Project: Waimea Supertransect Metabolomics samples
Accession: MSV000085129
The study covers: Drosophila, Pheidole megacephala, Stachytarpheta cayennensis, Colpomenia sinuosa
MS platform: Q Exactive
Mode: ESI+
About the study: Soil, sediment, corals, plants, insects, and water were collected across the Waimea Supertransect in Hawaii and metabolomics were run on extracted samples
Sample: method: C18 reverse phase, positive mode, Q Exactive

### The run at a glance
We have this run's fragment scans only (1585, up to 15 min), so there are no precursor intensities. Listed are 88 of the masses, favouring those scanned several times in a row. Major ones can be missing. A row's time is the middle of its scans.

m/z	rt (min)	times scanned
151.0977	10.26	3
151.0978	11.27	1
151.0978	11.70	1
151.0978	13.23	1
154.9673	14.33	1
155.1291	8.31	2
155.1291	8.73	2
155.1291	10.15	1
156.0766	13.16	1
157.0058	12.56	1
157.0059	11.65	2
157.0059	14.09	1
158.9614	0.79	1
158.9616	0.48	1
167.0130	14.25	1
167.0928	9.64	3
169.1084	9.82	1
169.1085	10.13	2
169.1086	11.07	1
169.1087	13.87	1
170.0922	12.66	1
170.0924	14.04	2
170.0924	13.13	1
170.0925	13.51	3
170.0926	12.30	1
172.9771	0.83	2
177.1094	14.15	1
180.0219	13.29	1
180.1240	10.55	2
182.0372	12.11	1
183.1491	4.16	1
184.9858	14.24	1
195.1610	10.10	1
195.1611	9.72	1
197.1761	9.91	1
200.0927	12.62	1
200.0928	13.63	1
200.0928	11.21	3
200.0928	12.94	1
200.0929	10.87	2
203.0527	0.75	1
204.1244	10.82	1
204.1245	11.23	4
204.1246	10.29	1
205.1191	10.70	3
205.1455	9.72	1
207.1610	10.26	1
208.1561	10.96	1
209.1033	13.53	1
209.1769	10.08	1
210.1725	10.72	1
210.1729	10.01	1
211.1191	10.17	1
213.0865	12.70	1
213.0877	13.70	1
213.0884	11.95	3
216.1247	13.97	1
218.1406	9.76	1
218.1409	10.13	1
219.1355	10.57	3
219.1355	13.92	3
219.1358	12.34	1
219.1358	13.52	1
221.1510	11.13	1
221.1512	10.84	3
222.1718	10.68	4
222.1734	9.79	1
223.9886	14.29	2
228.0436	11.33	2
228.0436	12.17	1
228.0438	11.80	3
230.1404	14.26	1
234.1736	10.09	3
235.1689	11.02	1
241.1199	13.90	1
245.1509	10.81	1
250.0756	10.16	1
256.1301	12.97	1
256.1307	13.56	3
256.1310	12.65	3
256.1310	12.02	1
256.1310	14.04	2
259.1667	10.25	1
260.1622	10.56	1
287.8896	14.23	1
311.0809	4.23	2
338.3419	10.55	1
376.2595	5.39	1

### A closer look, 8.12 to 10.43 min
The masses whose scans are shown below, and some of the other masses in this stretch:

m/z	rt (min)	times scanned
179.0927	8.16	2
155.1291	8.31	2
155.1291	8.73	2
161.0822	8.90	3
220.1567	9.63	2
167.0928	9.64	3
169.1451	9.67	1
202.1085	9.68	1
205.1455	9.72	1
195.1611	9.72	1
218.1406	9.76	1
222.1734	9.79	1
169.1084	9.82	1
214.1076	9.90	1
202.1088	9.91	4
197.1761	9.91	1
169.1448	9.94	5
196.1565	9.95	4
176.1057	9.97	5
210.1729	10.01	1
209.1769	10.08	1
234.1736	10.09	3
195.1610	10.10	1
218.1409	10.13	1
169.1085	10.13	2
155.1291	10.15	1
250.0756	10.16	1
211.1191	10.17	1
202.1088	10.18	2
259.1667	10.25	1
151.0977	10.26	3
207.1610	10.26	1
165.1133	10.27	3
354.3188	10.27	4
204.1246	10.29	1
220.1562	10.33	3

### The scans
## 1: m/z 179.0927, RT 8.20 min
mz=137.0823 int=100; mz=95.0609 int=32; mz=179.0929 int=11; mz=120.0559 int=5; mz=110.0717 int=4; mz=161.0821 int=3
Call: Precursor loses C2H2O to 137.0823. Small ions: 137.0823 C5H13O4+, 95.0609 C5H7N2+.

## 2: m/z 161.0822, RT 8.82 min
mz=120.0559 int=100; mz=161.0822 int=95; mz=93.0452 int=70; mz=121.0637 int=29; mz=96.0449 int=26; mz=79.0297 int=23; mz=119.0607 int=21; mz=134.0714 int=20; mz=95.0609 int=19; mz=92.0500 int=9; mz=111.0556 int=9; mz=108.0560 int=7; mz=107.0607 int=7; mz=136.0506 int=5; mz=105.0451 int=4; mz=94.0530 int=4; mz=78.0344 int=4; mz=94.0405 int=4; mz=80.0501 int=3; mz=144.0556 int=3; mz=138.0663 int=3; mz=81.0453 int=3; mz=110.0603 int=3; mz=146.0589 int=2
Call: Small ions: 96.0449 C5H6NO+, 95.0609 C5H7N2+, 93.0452 C5H5N2+, 92.0500 C6H6N+, 79.0297 C4H3N2+.

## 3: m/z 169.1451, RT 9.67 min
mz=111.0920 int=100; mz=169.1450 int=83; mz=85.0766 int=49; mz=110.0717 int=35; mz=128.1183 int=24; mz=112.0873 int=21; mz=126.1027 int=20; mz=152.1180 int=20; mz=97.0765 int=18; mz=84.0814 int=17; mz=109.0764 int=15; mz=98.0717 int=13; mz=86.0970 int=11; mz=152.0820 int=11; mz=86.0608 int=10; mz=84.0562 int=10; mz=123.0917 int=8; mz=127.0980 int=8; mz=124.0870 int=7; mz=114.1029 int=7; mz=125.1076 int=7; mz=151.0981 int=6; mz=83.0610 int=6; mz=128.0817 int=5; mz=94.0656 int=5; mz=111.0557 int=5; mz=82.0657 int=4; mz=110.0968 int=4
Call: Assigned product ions: 111.0920 C6H11N2+, 85.0766 C4H9N2+. The ion is C8H17N4+. (p = 0.99)

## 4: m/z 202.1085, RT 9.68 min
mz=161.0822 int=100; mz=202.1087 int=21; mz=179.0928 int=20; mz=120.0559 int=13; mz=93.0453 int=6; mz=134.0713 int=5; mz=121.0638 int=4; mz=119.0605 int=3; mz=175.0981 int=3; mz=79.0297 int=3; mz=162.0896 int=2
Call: Formula only (level 4): ion C9H16NO4+; adduct uncertain.

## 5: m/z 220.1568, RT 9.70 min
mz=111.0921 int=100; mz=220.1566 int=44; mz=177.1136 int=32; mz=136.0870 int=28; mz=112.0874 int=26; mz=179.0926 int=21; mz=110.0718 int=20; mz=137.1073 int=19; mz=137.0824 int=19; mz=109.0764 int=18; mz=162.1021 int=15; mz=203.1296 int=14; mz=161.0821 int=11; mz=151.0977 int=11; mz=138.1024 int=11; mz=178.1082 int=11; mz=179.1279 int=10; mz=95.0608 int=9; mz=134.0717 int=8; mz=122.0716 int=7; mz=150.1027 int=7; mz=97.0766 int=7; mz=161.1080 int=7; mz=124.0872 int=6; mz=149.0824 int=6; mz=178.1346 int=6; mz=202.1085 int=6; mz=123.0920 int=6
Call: The ion is C11H18N5+. Another ion of the same compound would help confirm this. (p = 0.93)

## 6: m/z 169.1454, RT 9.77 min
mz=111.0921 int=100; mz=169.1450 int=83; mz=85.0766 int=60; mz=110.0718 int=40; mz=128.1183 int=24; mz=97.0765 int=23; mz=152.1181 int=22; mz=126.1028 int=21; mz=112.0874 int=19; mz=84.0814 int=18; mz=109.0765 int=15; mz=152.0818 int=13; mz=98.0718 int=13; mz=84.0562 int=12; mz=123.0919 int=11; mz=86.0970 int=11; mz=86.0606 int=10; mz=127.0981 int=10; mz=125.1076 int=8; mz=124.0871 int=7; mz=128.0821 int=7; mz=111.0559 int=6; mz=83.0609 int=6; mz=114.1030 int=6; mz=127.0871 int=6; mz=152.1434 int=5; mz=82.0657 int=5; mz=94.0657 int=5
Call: Assigned ions: 111.0921 C6H11N2+, 85.0766 C4H9N2+. The ion is C8H17N4+. (p = 0.99)

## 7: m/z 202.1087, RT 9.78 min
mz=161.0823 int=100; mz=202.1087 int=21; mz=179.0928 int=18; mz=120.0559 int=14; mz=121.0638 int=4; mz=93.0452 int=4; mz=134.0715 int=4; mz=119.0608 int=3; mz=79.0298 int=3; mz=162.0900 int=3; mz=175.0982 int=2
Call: The ion is best explained as C9H16NO4+.

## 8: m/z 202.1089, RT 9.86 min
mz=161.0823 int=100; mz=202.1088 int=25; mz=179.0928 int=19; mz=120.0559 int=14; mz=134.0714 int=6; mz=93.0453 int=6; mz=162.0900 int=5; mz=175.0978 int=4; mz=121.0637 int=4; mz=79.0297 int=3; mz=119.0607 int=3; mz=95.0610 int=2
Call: Formula only (level 4): ion C9H16NO4+; adduct uncertain.

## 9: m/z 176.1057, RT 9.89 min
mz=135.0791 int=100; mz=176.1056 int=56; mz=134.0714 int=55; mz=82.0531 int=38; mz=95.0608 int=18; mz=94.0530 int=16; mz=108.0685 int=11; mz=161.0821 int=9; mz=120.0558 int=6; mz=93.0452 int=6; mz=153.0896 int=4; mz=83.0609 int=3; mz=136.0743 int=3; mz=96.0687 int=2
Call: The ion is C9H15NNaO+. Another ion of the same compound would help confirm this. (p = 0.98)

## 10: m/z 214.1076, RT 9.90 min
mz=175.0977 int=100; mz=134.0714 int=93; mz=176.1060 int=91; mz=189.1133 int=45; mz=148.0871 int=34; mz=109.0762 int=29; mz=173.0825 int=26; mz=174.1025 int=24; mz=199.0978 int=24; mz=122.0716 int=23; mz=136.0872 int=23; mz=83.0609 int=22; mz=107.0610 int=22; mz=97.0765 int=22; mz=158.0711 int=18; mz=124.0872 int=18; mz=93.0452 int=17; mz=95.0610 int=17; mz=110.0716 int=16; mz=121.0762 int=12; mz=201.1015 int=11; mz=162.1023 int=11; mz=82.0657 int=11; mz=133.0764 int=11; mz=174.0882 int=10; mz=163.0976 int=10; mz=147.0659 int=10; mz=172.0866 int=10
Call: The ion is C9H13N5Na+. Another ion of the same compound would help confirm this. (p = 0.94)

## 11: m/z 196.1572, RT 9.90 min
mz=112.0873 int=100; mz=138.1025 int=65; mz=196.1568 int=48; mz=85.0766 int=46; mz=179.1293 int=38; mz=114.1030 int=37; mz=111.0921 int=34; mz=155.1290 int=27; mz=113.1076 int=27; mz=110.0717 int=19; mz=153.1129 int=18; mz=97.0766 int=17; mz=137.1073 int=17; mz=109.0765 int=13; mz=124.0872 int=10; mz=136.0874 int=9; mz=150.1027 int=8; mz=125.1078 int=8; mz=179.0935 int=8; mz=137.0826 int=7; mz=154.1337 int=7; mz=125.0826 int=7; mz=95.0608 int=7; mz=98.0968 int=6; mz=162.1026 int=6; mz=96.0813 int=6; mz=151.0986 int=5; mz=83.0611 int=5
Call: The ion is C9H18N5+. (p = 0.98)

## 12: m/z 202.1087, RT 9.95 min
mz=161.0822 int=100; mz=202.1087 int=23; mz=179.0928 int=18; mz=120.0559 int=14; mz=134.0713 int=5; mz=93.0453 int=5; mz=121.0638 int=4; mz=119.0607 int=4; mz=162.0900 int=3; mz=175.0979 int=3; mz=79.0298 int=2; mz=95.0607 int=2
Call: Level 4: C9H16NO4+.

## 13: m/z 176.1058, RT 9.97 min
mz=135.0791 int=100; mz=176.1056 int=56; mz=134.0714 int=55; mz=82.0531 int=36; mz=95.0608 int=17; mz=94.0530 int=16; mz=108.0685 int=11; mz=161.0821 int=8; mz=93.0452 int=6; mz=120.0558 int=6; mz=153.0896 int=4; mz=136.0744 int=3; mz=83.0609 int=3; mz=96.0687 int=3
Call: The ion is C9H15NNaO+. Another ion of the same compound would help confirm this. (p = 0.98)

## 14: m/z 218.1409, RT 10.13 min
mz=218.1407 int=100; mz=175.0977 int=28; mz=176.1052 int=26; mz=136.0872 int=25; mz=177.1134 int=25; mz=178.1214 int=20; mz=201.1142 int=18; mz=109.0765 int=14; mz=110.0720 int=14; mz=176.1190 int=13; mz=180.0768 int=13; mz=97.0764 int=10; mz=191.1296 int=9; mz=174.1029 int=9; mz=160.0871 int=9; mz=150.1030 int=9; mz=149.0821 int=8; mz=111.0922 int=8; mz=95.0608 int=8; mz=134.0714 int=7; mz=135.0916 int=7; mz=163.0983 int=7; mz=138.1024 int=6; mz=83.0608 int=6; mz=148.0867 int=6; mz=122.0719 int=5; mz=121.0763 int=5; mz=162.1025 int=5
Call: Precursor loses NH3 to 201.1142, HCN to 191.1296. Best ion formula, uncertain: C11H16N5+. A better scan would help confirm this.

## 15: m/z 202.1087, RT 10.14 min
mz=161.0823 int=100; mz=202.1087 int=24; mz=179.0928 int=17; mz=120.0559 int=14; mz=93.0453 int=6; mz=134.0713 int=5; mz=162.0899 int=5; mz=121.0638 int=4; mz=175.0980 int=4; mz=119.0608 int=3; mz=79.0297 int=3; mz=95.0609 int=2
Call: Precursor ion composition C9H16NO4+; no structure assigned.

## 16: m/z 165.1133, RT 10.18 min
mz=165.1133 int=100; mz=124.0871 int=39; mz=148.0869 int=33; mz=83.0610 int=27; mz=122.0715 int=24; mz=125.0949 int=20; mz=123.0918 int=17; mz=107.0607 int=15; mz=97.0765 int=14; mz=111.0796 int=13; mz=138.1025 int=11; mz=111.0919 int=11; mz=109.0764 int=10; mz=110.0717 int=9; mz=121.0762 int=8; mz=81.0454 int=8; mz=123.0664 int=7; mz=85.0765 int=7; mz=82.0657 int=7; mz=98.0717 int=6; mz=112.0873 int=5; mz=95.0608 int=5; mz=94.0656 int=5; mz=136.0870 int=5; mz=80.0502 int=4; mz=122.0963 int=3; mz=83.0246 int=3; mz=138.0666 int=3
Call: Possibly a dimer of the ion at 83.0610. Precursor loses NH3 to 148.0869, HCN to 138.1025, C3H6 to 123.0664. Small ions: 110.0717 C5H8N3+, 109.0764 C6H9N2+, 107.0607 C6H7N2+, 97.0765 C5H9N2+, 83.0610 C4H7N2+.

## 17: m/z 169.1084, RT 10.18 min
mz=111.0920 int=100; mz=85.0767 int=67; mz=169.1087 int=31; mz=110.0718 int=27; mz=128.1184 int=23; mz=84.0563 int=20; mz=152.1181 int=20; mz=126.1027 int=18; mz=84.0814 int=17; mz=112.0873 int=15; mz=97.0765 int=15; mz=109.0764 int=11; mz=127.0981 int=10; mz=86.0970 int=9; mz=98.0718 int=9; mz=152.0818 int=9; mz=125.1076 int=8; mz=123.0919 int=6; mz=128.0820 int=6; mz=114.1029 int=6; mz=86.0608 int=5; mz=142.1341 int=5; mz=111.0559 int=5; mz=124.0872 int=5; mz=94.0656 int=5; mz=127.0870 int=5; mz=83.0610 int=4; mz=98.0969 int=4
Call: Precursor loses HNCO to 126.1027. Small ions: 111.0920 C6H11N2+, 110.0718 C5H8N3+, 85.0767 C4H9N2+, 84.0814 C5H10N+, 84.0563 C3H6N3+.

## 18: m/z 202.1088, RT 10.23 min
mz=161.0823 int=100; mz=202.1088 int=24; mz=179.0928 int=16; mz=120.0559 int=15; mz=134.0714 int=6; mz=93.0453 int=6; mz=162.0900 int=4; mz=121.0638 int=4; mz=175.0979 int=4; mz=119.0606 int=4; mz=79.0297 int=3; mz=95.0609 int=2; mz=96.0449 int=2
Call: Assigned product ions: 175.0979 C8H15O4+, 161.0823 C7H13O4+. Formula only (level 4): ion C9H16NO4+; adduct uncertain.

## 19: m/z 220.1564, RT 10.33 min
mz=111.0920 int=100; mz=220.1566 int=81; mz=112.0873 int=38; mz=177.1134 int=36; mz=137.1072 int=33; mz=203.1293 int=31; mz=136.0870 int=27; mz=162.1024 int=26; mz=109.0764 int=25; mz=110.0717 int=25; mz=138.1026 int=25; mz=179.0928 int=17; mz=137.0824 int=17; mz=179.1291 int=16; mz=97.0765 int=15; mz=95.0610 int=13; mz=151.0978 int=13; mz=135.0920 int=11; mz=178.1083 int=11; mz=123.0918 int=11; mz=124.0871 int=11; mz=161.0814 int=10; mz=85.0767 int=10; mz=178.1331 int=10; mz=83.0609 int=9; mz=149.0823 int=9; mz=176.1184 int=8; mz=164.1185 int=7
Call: Precursor loses NH3 to 203.1293, C3H6 to 178.1083. Best ion formula, uncertain: C11H18N5+. Another ion of the same compound would help confirm this. (p = 0.86)

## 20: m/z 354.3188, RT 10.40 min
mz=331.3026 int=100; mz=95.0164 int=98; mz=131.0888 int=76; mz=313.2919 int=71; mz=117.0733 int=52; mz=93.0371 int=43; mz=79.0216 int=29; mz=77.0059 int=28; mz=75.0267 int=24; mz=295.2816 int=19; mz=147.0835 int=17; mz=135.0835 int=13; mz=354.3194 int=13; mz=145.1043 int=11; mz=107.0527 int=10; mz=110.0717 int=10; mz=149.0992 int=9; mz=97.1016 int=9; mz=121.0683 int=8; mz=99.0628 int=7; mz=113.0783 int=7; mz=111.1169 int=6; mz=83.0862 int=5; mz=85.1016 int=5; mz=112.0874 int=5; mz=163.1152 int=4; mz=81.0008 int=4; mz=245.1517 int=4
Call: Small ions: 110.0717 C5H8N3+, 97.1016 C7H13+, 85.1016 C6H13+, 83.0862 C6H11+.

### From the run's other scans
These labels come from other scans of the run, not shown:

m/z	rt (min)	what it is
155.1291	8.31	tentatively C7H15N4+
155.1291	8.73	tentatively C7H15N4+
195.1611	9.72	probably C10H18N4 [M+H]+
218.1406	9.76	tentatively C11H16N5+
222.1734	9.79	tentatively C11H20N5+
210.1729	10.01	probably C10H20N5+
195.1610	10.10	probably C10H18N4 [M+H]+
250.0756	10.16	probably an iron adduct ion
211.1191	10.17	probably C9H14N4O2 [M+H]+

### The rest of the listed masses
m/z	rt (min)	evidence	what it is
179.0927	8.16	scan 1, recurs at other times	unassigned (perhaps background, or a peak's tail)
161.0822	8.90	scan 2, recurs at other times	unassigned (perhaps background, or a peak's tail)
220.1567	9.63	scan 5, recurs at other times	probably C11H18N5+ (perhaps background, or a peak's tail)
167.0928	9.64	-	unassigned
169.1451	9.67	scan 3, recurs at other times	C8H17N4+ (perhaps background, or a peak's tail)
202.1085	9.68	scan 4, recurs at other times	C9H16NO4+ (perhaps background, or a peak's tail)
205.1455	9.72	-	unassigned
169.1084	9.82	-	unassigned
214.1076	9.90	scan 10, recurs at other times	probably C9H13N5Na+ (perhaps background, or a peak's tail)
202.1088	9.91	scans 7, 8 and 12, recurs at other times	C9H16NO4+ (perhaps background, or a peak's tail)
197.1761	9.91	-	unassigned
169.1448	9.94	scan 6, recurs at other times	C8H17N4+ (perhaps background, or a peak's tail)
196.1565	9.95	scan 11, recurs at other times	C9H18N5+ (perhaps background, or a peak's tail)
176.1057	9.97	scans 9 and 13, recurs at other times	probably C9H15NNaO+ (perhaps background, or a peak's tail)
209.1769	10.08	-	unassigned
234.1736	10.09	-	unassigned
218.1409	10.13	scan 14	tentatively C11H16N5+
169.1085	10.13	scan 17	unassigned
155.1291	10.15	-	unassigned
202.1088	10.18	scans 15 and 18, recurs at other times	C9H16NO4+ (perhaps background, or a peak's tail)
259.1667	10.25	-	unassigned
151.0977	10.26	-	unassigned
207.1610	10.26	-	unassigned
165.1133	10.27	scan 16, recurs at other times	unassigned (perhaps background, or a peak's tail)
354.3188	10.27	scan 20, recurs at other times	unassigned (perhaps background, or a peak's tail)
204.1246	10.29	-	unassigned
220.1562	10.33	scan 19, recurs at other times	tentatively C11H18N5+ (perhaps background, or a peak's tail)